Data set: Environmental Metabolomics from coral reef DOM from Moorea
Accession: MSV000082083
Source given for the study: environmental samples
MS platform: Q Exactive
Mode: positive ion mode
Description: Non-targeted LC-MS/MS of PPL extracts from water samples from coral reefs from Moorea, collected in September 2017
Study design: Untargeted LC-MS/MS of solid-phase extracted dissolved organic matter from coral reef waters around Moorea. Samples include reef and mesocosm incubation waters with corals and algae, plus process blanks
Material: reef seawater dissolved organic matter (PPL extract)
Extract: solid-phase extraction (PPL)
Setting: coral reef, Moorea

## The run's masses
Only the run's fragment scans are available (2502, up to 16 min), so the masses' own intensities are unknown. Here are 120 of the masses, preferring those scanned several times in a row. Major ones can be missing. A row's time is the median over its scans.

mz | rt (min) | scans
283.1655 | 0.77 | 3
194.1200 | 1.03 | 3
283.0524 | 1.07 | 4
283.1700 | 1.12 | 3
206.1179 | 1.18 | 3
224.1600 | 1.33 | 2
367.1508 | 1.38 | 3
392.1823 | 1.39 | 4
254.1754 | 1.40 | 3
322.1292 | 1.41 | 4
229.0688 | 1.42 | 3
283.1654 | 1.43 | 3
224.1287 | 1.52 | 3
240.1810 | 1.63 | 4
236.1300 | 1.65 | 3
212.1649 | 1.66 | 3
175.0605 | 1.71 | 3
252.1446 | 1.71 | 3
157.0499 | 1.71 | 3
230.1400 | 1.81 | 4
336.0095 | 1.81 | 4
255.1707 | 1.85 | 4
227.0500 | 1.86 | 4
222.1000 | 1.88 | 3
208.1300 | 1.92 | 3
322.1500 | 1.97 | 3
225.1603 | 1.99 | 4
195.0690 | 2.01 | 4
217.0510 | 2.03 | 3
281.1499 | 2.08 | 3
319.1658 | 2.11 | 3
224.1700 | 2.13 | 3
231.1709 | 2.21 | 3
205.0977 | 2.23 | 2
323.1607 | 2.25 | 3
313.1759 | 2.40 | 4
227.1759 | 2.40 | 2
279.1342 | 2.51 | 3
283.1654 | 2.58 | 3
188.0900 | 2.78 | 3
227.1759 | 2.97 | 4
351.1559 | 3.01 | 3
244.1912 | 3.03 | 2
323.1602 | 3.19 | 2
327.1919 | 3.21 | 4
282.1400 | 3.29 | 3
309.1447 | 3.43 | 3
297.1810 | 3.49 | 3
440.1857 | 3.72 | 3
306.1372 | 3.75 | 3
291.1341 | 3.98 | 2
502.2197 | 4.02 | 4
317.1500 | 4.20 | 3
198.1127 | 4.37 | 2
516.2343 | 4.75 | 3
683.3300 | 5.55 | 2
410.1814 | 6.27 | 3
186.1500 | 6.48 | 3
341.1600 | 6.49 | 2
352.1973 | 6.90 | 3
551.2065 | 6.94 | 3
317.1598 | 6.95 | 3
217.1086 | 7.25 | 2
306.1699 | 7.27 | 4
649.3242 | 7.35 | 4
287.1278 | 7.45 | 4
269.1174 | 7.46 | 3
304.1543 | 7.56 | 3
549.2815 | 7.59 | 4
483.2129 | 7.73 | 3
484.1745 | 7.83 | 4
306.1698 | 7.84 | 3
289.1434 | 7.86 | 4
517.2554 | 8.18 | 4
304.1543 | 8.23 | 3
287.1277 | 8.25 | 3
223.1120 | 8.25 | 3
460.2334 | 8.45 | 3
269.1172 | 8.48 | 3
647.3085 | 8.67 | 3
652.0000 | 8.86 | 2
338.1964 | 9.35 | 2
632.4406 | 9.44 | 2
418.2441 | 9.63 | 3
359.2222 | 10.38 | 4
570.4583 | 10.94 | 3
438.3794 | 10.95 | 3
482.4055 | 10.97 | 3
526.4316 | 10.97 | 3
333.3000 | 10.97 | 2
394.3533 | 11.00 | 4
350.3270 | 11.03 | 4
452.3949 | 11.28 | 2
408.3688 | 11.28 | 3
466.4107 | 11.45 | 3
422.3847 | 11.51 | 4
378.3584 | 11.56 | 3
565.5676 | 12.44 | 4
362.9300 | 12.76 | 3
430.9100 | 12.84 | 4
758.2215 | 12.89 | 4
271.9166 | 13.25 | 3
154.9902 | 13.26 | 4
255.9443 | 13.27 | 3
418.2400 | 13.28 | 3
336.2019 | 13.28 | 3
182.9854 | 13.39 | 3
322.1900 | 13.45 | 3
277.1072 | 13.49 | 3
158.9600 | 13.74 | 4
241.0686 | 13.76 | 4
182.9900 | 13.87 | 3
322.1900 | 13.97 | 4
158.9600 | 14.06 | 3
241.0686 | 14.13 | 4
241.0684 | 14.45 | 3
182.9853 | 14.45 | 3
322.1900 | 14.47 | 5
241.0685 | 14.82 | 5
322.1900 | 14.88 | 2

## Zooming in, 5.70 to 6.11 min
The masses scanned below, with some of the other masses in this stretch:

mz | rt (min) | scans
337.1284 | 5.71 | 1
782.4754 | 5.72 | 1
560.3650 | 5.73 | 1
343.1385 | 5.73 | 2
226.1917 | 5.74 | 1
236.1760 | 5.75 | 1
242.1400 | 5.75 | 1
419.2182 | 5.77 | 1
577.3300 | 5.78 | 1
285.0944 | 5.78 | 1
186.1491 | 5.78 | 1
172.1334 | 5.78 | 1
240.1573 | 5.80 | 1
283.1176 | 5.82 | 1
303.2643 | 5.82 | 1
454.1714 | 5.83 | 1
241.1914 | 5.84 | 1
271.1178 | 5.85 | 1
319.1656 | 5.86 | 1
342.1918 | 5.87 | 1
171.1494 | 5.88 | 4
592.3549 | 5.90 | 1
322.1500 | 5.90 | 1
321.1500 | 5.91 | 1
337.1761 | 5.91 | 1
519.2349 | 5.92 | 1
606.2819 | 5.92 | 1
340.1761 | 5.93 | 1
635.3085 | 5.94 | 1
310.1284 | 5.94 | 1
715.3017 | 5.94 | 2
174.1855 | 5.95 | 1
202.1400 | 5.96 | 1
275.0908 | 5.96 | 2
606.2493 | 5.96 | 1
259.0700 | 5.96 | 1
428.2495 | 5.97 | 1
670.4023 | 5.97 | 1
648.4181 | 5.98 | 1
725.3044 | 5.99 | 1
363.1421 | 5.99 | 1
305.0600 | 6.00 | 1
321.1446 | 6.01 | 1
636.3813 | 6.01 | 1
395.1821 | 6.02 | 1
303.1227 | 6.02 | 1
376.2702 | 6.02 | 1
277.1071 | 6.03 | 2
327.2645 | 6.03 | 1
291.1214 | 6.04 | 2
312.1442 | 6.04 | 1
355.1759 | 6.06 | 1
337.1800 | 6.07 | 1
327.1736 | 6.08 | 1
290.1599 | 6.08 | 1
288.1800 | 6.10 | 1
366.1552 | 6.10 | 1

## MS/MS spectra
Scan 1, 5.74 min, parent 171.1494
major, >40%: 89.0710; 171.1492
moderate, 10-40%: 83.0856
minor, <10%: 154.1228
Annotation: Ion C9H19N2O+, likely [M+H]+ of C9H18N2O; structure open.
Ranked candidates for C9H18N2O [M+H]+: 2-amino-N-cyclohexylpropanamide, CC(N)C(=O)NC1CCCCC1: 7% | 3-amino-N-cyclohexylpropanamide, NCCC(=O)NC1CCCCC1: 5% | 3-(cyclohexylamino)propanamide, NC(=O)CCNC1CCCCC1: 4% | not listed: 84%
Annotated peaks: 83.0856 C6H11+ (loss of C3H8N2O) | 89.0710 C3H9N2O+ (loss of C6H10) | 171.1492 C9H19N2O+ (precursor)

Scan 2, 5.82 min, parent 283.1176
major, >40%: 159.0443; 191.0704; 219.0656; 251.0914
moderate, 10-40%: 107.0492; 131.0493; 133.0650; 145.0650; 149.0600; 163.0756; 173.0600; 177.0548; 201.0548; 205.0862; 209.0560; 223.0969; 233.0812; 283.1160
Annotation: Ion C14H19O6+, likely [M+H]+ of C14H18O6; structure open.
Annotated peaks: 107.0492 C7H7O+ | 131.0493 C9H7O+ | 133.0650 C9H9O+ | 145.0650 C10H9O+ | 149.0600 C9H9O2+ | 163.0756 C10H11O2+ | 173.0600 C11H9O2+ | 177.0548 C10H9O3+ | 191.0704 C11H11O3+ (loss of C3H8O3) | 201.0548 C12H9O3+ | 205.0862 C12H13O3+ (loss of C2H6O3) | 219.0656 C12H11O4+ | 223.0969 C12H15O4+ (loss of C2H4O2) | 233.0812 C13H13O4+ | 251.0914 C13H15O5+ (loss of CH4O) | 283.1160 C14H19O6+ (precursor)

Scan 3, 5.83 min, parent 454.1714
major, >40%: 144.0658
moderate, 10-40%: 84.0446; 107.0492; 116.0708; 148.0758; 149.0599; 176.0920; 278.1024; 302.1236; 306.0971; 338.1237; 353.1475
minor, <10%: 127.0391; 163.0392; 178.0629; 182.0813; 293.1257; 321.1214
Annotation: Composition C21H28NO10+; not identified further. Likely class: Carboxylic acids and derivatives.
Annotated peaks: 84.0446 C4H6NO+ | 107.0492 C7H7O+ | 116.0708 C5H10NO2+ | 127.0391 C6H7O3+ | 144.0658 C6H10NO3+ | 148.0758 C9H10NO+ | 149.0599 C9H9O2+ | 163.0392 C9H7O3+ | 176.0920 C7H14NO4+ | 182.0813 C9H12NO3+ | 278.1024 C14H16NO5+ | 302.1236 C13H20NO7+ | 306.0971 C15H16NO6+ | 338.1237 C16H20NO7+ | 353.1475 C17H23NO7+•

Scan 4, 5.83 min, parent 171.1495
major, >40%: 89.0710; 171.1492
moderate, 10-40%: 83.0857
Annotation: Ion C9H19N2O+, likely [M+H]+ of C9H18N2O; structure open.
Annotated peaks: 83.0857 C6H11+ (loss of C3H8N2O) | 89.0710 C3H9N2O+ (loss of C6H10) | 171.1492 C9H19N2O+ (precursor)

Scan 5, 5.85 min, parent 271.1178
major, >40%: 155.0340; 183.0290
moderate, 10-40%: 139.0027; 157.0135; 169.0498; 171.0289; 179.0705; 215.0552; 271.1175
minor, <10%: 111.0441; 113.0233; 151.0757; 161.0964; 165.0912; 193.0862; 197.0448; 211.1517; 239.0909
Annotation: Composition C13H19O6+; not identified further.
Annotated peaks: 111.0441 C6H7O2+ | 113.0233 C5H5O3+ | 151.0757 C9H11O2+ | 155.0340 C7H7O4+ | 157.0135 C6H5O5+ | 161.0964 C11H13O+ | 165.0912 C10H13O2+ | 169.0498 C8H9O4+ | 171.0289 C7H7O5+ | 179.0705 C10H11O3+ (loss of C3H8O3) | 183.0290 C8H7O5+ (loss of C5H12O) | 193.0862 C11H13O3+ (loss of C2H6O3) | 197.0448 C9H9O5+ (loss of C4H10O) | 215.0552 C9H11O6+ (loss of C4H8) | 239.0909 C12H15O5+ (loss of CH4O) | 271.1175 C13H19O6+ (precursor)

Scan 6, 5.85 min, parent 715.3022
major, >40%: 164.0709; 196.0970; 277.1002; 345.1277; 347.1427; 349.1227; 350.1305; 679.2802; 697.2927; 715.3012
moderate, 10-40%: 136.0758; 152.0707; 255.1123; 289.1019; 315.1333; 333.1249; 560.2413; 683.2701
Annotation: Precursor loses H2O to 697.2927, 2 H2O to 679.2802. Ranked ion formulas (unconfirmed): C37H45F2N2O10+ 0.90; C35H47N4O10S+ 0.08. The first would be C37H44F2N2O10 as [M+H]+. If C37H45F2N2O10+: fragments: 697.2927 C37H43F2N2O9+, 315.1333 C17H19N2O4+, 277.1002 C11H15F2N2O4+, 255.1123 C15H15N2O2+, 196.0970 C10H14NO3+, 164.0709 C9H10NO2+, 152.0707 C8H10NO2+, 136.0758 C8H10NO+. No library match.

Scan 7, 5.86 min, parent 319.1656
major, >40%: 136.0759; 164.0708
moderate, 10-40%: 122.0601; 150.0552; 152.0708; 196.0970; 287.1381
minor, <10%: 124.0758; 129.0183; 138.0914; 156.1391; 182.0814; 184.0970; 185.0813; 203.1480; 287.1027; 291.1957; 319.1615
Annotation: Ion C17H23N2O4+, likely [M+H]+ of C17H22N2O4; structure open.
Annotated peaks: 122.0601 C7H8NO+ | 129.0183 C5H5O4+ | 136.0759 C8H10NO+ | 138.0914 C8H12NO+ | 150.0552 C8H8NO2+ | 152.0708 C8H10NO2+ | 164.0708 C9H10NO2+ | 182.0814 C9H12NO3+ | 184.0970 C9H14NO3+ | 196.0970 C10H14NO3+

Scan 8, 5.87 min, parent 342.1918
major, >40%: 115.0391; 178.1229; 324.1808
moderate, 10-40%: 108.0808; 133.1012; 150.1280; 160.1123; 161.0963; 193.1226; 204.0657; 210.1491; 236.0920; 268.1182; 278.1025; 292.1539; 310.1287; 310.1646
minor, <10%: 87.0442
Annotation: Composition C17H28NO6+; not identified further.
Annotated peaks: 87.0442 C4H7O2+ | 108.0808 C7H10N+ | 115.0391 C5H7O3+ | 133.1012 C10H13+ | 150.1280 C10H16N+ | 160.1123 C11H14N+ | 161.0963 C11H13O+ | 178.1229 C11H16NO+ | 193.1226 C12H17O2+ | 210.1491 C12H20NO2+ | 268.1182 C13H18NO5+ (loss of C4H10O) | 292.1539 C16H22NO4+ | 310.1646 C16H24NO5+ (loss of CH4O) | 324.1808 C17H26NO5+ (loss of H2O)

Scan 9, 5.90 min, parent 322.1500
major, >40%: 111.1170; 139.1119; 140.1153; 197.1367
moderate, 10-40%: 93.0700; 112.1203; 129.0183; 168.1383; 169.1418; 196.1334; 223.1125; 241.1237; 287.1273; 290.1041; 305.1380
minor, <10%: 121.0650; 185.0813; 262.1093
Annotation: Low-mass fragments fit 129.0183 C5H5O4+, 121.0650 C8H9O+, 111.1170 C8H15+, 93.0700 C7H9+. Formula: undetermined. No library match.

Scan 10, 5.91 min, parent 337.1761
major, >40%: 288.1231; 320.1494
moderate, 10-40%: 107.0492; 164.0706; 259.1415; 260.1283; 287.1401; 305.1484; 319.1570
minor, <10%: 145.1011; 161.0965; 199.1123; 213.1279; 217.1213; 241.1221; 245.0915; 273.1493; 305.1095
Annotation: Ion formula probably C17H25N2O5+.
Annotated peaks: 107.0492 C7H7O+ | 145.1011 C11H13+ | 161.0965 C11H13O+ | 164.0706 C9H10NO2+ | 199.1123 C14H15O+ | 213.1279 C15H17O+ | 241.1221 C16H17O2+ | 260.1283 C15H18NO3+ (loss of C2H7NO2) | 287.1401 C16H19N2O3+ | 288.1231 C16H18NO4+ | 320.1494 C17H22NO5+ (loss of NH3)

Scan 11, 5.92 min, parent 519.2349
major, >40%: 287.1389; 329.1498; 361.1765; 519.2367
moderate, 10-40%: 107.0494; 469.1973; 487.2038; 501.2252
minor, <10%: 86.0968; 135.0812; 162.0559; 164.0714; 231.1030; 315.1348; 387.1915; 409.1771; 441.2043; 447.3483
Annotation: Precursor loses H2O to 501.2252. Low-mass fragments fit 107.0494 C7H7O+, 86.0968 C5H12N+. Formula: undetermined. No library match.

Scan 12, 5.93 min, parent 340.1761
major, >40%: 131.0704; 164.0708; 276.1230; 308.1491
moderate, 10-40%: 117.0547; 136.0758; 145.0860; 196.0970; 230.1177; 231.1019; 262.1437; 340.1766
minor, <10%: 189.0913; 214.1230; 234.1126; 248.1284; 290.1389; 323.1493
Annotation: Composition C17H26NO6+; not identified further.
Annotated peaks: 117.0547 C5H9O3+ | 131.0704 C6H11O3+ | 136.0758 C8H10NO+ | 145.0860 C7H13O3+ | 164.0708 C9H10NO2+ | 189.0913 C12H13O2+ | 196.0970 C10H14NO3+ | 214.1230 C14H16NO+ | 230.1177 C14H16NO2+ | 231.1019 C14H15O3+ | 234.1126 C13H16NO3+ | 248.1284 C14H18NO3+ (loss of C3H8O3) | 262.1437 C15H20NO3+ (loss of C2H6O3) | 276.1230 C15H18NO4+ | 290.1389 C16H20NO4+ | 308.1491 C16H22NO5+ (loss of CH4O) | 323.1493 C17H23O6+ (loss of NH3) | 340.1766 C17H26NO6+ (precursor)

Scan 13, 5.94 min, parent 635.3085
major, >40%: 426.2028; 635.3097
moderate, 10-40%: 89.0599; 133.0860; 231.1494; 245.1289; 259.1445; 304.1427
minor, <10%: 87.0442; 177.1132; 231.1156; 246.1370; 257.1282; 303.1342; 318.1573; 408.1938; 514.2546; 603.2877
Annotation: Low-mass fragments fit 133.0860 C6H13O3+, 89.0599 C4H9O2+, 87.0442 C4H7O2+. Often a marker: 133.0860 (polyethylene glycol unit), 89.0599 (polyethylene glycol unit); isomers are possible. Ranked ion formulas (unconfirmed): C34H43N4O8+ 0.23. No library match.

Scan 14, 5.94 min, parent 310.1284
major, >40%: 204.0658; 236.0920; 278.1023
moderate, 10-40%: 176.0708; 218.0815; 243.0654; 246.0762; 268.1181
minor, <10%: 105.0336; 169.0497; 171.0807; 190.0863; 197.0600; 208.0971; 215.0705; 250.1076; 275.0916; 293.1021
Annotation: Composition C15H20NO6+; not identified further.
Annotated peaks: 105.0336 C7H5O+ | 169.0497 C8H9O4+ | 171.0807 C12H11O+ | 176.0708 C10H10NO2+ | 190.0863 C11H12NO2+ | 197.0600 C13H9O2+ | 204.0658 C11H10NO3+ | 208.0971 C11H14NO3+ | 215.0705 C13H11O3+ | 218.0815 C12H12NO3+ (loss of C3H8O3) | 236.0920 C12H14NO4+ (loss of C3H6O2) | 243.0654 C14H11O4+ | 246.0762 C13H12NO4+ | 250.1076 C13H16NO4+ (loss of C2H4O2) | 268.1181 C13H18NO5+ (loss of C2H2O) | 275.0916 C15H15O5+ (loss of H2O + NH3) | 278.1023 C14H16NO5+ (loss of CH4O) | 293.1021 C15H17O6+ (loss of NH3)

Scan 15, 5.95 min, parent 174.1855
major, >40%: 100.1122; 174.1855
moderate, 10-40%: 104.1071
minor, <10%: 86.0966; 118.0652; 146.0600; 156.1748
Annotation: Ion C10H24NO+, likely [M+H]+ of C10H23NO; structure open.
Ranked candidates for C10H23NO [M+H]+: N,N-bis(3-methylbutyl)hydroxylamine, CC(C)CCN(O)CCC(C)C: 9% | N,N-dipentylhydroxylamine, CCCCCN(O)CCCCC: 4% | not listed: 87%
Annotated peaks: 100.1122 C6H14N+ (loss of C4H10O) | 104.1071 C5H14NO+ (loss of C5H10) | 156.1748 C10H22N+ (loss of H2O) | 174.1855 C10H24NO+ (precursor)

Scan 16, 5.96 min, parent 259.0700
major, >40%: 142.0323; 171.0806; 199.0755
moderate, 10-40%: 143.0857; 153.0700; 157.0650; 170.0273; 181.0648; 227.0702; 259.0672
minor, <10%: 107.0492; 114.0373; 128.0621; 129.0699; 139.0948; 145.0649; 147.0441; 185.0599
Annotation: Low-mass fragments fit 107.0492 C7H7O+. Formula: undetermined. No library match.

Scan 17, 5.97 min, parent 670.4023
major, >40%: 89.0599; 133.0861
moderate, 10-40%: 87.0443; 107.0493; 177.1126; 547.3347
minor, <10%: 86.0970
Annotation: Ranked ion formulas (unconfirmed): C31H60NO14+ 0.61. The first would be C31H56O14 as [M+NH4]+. If C31H60NO14+: fragments: 547.3347 C24H51O13+, 177.1126 C8H17O4+, 133.0861 C6H13O3+, 107.0493 C7H7O+, 89.0599 C4H9O2+, 87.0443 C4H7O2+. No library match.

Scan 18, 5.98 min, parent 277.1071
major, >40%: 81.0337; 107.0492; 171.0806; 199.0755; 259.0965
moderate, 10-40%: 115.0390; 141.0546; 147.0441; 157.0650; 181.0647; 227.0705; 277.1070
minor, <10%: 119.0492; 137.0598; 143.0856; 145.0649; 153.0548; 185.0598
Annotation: Composition C15H17O5+; not identified further.
Annotated peaks: 81.0337 C5H5O+ | 107.0492 C7H7O+ | 115.0390 C5H7O3+ | 119.0492 C8H7O+ | 137.0598 C8H9O2+ | 141.0546 C7H9O3+ | 143.0856 C11H11+ | 145.0649 C10H9O+ | 147.0441 C9H7O2+ | 153.0548 C8H9O3+ | 157.0650 C11H9O+ | 171.0806 C12H11O+ | 181.0647 C13H9O+ | 185.0598 C12H9O2+ (loss of C3H8O3) | 199.0755 C13H11O2+ (loss of C2H6O3) | 227.0705 C14H11O3+ | 259.0965 C15H15O4+ (loss of H2O) | 277.1070 C15H17O5+ (precursor)

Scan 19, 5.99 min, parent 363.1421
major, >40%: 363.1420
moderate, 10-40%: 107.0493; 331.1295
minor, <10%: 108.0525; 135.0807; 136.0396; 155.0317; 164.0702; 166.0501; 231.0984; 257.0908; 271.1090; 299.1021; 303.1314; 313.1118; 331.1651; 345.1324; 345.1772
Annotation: Precursor loses H2O to 345.1324. Low-mass fragments fit 135.0807 C9H11O+, 107.0493 C7H7O+. Formula: undetermined. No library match.

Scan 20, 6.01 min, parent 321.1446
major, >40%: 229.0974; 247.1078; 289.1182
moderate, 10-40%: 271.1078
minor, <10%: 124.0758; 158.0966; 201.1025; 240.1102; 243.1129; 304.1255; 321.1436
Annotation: Ion C16H21N2O5+, likely [M+H]+ of C16H20N2O5; structure open.
Annotated peaks: 201.1025 C12H13N2O+ | 229.0974 C13H13N2O2+ (loss of C3H8O3) | 247.1078 C13H15N2O3+ (loss of C3H6O2) | 271.1078 C15H15N2O3+ | 289.1182 C15H17N2O4+ (loss of CH4O) | 321.1436 C16H21N2O5+ (precursor)

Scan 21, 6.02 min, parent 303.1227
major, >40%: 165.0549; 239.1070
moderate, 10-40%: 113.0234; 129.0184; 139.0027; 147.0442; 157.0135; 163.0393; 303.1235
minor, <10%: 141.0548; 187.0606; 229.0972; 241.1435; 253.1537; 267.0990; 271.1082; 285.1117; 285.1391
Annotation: Ion formula probably C17H19O5+.
Annotated peaks: 113.0234 C5H5O3+ | 129.0184 C5H5O4+ | 141.0548 C7H9O3+ | 147.0442 C9H7O2+ | 157.0135 C6H5O5+ | 163.0393 C9H7O3+ | 165.0549 C9H9O3+ | 187.0606 C8H11O5+ | 239.1070 C16H15O2+ (loss of CH2O2 + H2O) | 285.1117 C17H17O4+ (loss of H2O) | 303.1235 C17H19O5+ (precursor)

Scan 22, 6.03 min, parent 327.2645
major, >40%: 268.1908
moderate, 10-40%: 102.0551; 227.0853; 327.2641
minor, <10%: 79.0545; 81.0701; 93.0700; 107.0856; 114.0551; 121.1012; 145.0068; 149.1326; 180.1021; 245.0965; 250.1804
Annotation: Composition C18H35N2O3+; not identified further.
Annotated peaks: 79.0545 C6H7+ | 81.0701 C6H9+ | 93.0700 C7H9+ | 102.0551 C4H8NO2+ | 107.0856 C8H11+ | 250.1804 C15H24NO2+ | 268.1908 C15H26NO3+ (loss of C3H9N) | 327.2641 C18H35N2O3+ (precursor)

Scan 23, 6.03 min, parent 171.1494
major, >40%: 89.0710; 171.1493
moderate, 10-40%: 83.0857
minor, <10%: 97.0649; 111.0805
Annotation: Ion C9H19N2O+, likely [M+H]+ of C9H18N2O; structure open.
Ranked candidates for C9H18N2O [M+H]+: 3-Cyclohexyl-1,1-dimethylurea, CN(C)C(=O)NC1CCCCC1: 14% | 1-Cyclohexyl-3-ethylurea, CCNC(=O)NC1CCCCC1: 5% | not listed: 81%
Annotated peaks: 83.0857 C6H11+ (loss of C3H8N2O) | 89.0710 C3H9N2O+ (loss of C6H10) | 171.1493 C9H19N2O+ (precursor)

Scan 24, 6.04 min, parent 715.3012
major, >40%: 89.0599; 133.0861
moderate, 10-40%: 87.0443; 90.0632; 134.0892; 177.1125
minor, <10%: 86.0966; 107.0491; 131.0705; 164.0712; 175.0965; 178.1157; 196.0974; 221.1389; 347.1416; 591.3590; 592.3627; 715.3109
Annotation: Low-mass fragments fit 133.0861 C6H13O3+, 107.0491 C7H7O+, 89.0599 C4H9O2+, 87.0443 C4H7O2+. Often a marker: 133.0861 (polyethylene glycol unit), 89.0599 (polyethylene glycol unit); isomers are possible. Ranked ion formulas (unconfirmed): C35H47N4O10S+ 0.18. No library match.

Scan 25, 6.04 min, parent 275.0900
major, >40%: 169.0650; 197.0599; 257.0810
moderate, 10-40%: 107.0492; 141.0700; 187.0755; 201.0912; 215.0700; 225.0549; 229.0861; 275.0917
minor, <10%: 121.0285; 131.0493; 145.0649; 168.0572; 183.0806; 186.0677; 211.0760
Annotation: Precursor loses C2H4O2 to 215.0700. Low-mass fragments fit 141.0700 C11H9+, 107.0492 C7H7O+. Formula: undetermined. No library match.

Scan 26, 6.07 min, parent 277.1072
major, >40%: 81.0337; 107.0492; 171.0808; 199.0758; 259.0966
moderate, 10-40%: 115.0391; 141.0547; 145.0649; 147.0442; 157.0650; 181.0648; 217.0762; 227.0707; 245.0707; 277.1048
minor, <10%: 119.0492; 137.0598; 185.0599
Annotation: Composition C15H17O5+; not identified further.
Annotated peaks: 81.0337 C5H5O+ | 107.0492 C7H7O+ | 115.0391 C5H7O3+ | 119.0492 C8H7O+ | 137.0598 C8H9O2+ | 141.0547 C7H9O3+ | 145.0649 C10H9O+ | 147.0442 C9H7O2+ | 157.0650 C11H9O+ | 171.0808 C12H11O+ | 181.0648 C13H9O+ | 185.0599 C12H9O2+ (loss of C3H8O3) | 199.0758 C13H11O2+ (loss of C2H6O3) | 227.0707 C14H11O3+ | 259.0966 C15H15O4+ (loss of H2O) | 277.1048 C15H17O5+ (precursor)

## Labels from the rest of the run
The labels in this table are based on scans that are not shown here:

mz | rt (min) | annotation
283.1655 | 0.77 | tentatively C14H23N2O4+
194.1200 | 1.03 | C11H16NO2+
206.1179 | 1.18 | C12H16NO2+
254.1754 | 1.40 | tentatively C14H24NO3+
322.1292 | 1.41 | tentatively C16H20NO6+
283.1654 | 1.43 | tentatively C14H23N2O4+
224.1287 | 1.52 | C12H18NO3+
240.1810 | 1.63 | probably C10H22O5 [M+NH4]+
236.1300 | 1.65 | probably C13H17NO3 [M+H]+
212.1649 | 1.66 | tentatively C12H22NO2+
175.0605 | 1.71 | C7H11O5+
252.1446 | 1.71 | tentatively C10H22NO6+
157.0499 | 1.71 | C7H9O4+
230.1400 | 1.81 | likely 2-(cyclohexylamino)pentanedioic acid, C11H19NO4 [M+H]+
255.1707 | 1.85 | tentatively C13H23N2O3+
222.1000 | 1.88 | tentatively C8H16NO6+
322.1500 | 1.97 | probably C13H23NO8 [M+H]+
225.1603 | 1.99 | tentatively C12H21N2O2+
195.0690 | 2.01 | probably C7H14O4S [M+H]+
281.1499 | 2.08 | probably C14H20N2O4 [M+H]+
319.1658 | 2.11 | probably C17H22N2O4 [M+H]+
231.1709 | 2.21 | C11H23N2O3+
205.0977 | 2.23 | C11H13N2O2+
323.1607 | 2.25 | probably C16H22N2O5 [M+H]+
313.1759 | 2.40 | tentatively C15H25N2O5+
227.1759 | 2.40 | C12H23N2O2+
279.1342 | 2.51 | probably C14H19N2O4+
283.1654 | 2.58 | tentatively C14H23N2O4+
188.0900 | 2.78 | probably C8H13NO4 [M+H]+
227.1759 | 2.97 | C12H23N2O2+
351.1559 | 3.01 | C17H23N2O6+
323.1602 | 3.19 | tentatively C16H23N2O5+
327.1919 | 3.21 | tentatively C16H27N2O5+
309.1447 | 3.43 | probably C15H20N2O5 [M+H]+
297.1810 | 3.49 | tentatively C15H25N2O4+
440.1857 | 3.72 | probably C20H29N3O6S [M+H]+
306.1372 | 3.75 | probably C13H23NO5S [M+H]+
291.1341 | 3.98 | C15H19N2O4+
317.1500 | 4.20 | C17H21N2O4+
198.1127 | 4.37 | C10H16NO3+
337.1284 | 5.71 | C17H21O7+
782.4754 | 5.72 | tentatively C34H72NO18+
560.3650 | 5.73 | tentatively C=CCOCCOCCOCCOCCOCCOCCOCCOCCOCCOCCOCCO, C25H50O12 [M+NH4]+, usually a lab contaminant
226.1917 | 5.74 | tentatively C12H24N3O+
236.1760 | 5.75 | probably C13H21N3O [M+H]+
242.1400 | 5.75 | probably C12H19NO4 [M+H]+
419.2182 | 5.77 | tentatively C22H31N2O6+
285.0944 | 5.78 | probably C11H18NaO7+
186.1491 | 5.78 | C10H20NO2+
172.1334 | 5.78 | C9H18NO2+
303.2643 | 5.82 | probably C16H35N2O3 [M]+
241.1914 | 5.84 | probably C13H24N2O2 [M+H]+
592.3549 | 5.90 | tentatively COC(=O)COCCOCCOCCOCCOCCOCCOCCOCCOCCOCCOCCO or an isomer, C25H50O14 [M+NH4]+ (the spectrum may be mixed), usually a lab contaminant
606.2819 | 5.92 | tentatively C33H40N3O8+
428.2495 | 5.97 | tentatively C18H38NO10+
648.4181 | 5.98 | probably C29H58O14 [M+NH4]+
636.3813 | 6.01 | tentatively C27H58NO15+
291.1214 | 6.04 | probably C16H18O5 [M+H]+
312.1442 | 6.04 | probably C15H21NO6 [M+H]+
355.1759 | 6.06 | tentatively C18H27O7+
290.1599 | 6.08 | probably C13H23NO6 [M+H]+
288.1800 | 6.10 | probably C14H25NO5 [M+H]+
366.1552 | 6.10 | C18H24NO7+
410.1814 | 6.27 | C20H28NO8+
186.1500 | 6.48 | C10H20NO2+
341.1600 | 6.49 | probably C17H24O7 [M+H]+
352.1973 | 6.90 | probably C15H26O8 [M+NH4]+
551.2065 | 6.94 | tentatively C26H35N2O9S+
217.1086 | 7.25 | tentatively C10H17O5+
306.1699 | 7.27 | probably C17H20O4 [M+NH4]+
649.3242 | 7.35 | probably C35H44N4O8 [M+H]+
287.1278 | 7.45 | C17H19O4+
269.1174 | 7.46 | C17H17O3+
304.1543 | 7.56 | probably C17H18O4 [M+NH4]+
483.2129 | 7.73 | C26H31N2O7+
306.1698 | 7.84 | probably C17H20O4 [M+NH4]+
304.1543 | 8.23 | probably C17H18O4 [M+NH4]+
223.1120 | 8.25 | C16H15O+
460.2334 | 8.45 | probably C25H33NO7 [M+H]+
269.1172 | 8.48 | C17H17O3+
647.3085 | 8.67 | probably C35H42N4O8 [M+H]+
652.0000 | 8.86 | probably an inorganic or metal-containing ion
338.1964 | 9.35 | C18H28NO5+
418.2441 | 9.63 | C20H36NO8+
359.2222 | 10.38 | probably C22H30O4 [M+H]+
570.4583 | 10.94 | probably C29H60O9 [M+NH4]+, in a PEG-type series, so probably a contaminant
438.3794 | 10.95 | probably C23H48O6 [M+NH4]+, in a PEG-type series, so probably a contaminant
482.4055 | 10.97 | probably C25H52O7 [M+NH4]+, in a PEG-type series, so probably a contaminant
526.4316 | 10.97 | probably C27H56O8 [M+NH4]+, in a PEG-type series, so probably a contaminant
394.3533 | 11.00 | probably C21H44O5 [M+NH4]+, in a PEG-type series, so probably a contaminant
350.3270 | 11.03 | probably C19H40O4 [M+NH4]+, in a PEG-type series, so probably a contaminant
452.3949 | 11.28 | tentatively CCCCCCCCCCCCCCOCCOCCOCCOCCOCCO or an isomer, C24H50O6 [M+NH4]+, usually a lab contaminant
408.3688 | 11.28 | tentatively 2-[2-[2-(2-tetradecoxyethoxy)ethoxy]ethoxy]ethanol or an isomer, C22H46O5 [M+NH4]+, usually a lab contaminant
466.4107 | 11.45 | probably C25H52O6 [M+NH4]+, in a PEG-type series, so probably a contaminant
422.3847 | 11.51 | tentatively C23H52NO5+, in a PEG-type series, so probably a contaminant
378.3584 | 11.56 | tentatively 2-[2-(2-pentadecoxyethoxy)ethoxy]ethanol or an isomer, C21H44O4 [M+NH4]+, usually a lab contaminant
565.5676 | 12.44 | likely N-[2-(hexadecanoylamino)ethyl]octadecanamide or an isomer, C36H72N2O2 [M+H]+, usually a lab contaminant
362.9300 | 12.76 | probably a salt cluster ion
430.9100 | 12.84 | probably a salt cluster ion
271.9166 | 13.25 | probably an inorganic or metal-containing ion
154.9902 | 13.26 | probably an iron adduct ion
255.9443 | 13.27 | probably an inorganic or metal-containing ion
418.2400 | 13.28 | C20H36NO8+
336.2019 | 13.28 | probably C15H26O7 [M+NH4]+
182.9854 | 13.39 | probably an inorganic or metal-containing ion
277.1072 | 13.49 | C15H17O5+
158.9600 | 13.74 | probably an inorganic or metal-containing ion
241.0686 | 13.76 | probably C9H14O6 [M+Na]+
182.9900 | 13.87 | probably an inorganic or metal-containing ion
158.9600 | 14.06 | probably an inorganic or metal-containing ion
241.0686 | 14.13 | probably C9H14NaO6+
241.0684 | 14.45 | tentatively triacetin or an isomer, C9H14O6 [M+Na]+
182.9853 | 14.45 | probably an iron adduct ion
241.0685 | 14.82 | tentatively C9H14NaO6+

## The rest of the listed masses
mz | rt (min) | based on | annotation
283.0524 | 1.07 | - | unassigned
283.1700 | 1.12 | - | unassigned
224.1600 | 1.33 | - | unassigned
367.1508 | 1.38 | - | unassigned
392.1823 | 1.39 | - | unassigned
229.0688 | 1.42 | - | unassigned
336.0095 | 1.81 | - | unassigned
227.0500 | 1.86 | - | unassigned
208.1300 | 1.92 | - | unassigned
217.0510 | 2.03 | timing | probably [M+Na]+ of the molecule that gives 195.0690 (C7H14O4S)
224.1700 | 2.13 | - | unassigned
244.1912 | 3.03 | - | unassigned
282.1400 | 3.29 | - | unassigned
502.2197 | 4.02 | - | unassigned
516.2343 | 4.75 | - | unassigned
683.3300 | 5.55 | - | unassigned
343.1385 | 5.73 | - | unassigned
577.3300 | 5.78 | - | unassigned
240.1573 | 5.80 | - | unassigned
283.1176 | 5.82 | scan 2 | probably C14H18O6 [M+H]+
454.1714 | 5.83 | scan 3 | C21H28NO10+
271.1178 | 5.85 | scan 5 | C13H19O6+
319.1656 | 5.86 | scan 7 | probably C17H22N2O4 [M+H]+
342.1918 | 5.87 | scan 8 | C17H28NO6+
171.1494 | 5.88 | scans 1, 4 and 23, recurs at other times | probably C9H18N2O [M+H]+ (perhaps background, or a peak's tail)
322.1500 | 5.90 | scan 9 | unassigned
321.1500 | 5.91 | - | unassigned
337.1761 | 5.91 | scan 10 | tentatively C17H25N2O5+
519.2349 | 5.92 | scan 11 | unassigned
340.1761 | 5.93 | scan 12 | C17H26NO6+
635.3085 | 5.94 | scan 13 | unassigned
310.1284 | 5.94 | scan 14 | C15H20NO6+
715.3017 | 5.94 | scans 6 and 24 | unassigned
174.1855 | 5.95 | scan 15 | probably C10H23NO [M+H]+
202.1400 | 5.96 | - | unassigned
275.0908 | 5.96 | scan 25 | unassigned
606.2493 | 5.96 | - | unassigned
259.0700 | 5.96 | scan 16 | unassigned
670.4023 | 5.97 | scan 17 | unassigned
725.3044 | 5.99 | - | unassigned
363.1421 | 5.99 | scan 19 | unassigned
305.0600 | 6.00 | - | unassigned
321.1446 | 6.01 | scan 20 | probably C16H20N2O5 [M+H]+
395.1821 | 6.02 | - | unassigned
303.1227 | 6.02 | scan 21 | tentatively C17H19O5+
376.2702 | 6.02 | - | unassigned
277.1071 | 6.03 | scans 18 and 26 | C15H17O5+
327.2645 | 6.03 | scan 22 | C18H35N2O3+
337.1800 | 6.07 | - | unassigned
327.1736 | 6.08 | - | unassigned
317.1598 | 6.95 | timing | probably [M+H-H2O]+ of the molecule that gives 352.1973 (C15H26O8)
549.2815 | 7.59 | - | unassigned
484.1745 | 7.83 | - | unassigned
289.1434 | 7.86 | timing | probably [M+H]+ of the molecule that gives 306.1698 (C17H20O4)
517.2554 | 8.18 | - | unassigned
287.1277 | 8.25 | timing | probably [M+H]+ of the molecule that gives 304.1543 (C17H18O4)
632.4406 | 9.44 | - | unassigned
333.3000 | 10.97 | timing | probably [M+H]+ of the molecule that gives 350.3270 (C19H40O4), in a PEG-type series, so probably a contaminant
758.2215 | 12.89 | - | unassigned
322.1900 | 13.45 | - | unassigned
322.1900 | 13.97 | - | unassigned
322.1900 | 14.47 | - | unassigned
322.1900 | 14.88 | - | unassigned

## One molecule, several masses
- At 2.01 min, 2 masses probably come from one molecule, C7H14O4S: 195.0690 [M+H]+ and 217.0510 [M+Na]+.
- At 6.90 min, 2 masses probably come from one molecule, C15H26O8: 352.1973 [M+NH4]+ and 317.1598 [M+H-H2O]+.
- At 7.84 min, 2 masses probably come from one molecule, C17H20O4: 306.1698 [M+NH4]+ and 289.1434 [M+H]+.
- At 8.23 min, 2 masses probably come from one molecule, C17H18O4: 304.1543 [M+NH4]+ and 287.1277 [M+H]+.
- At 11.03 min, 2 masses probably come from one molecule, C19H40O4, in a PEG-type series, so probably a contaminant: 350.3270 [M+NH4]+ and 333.3000 [M+H]+.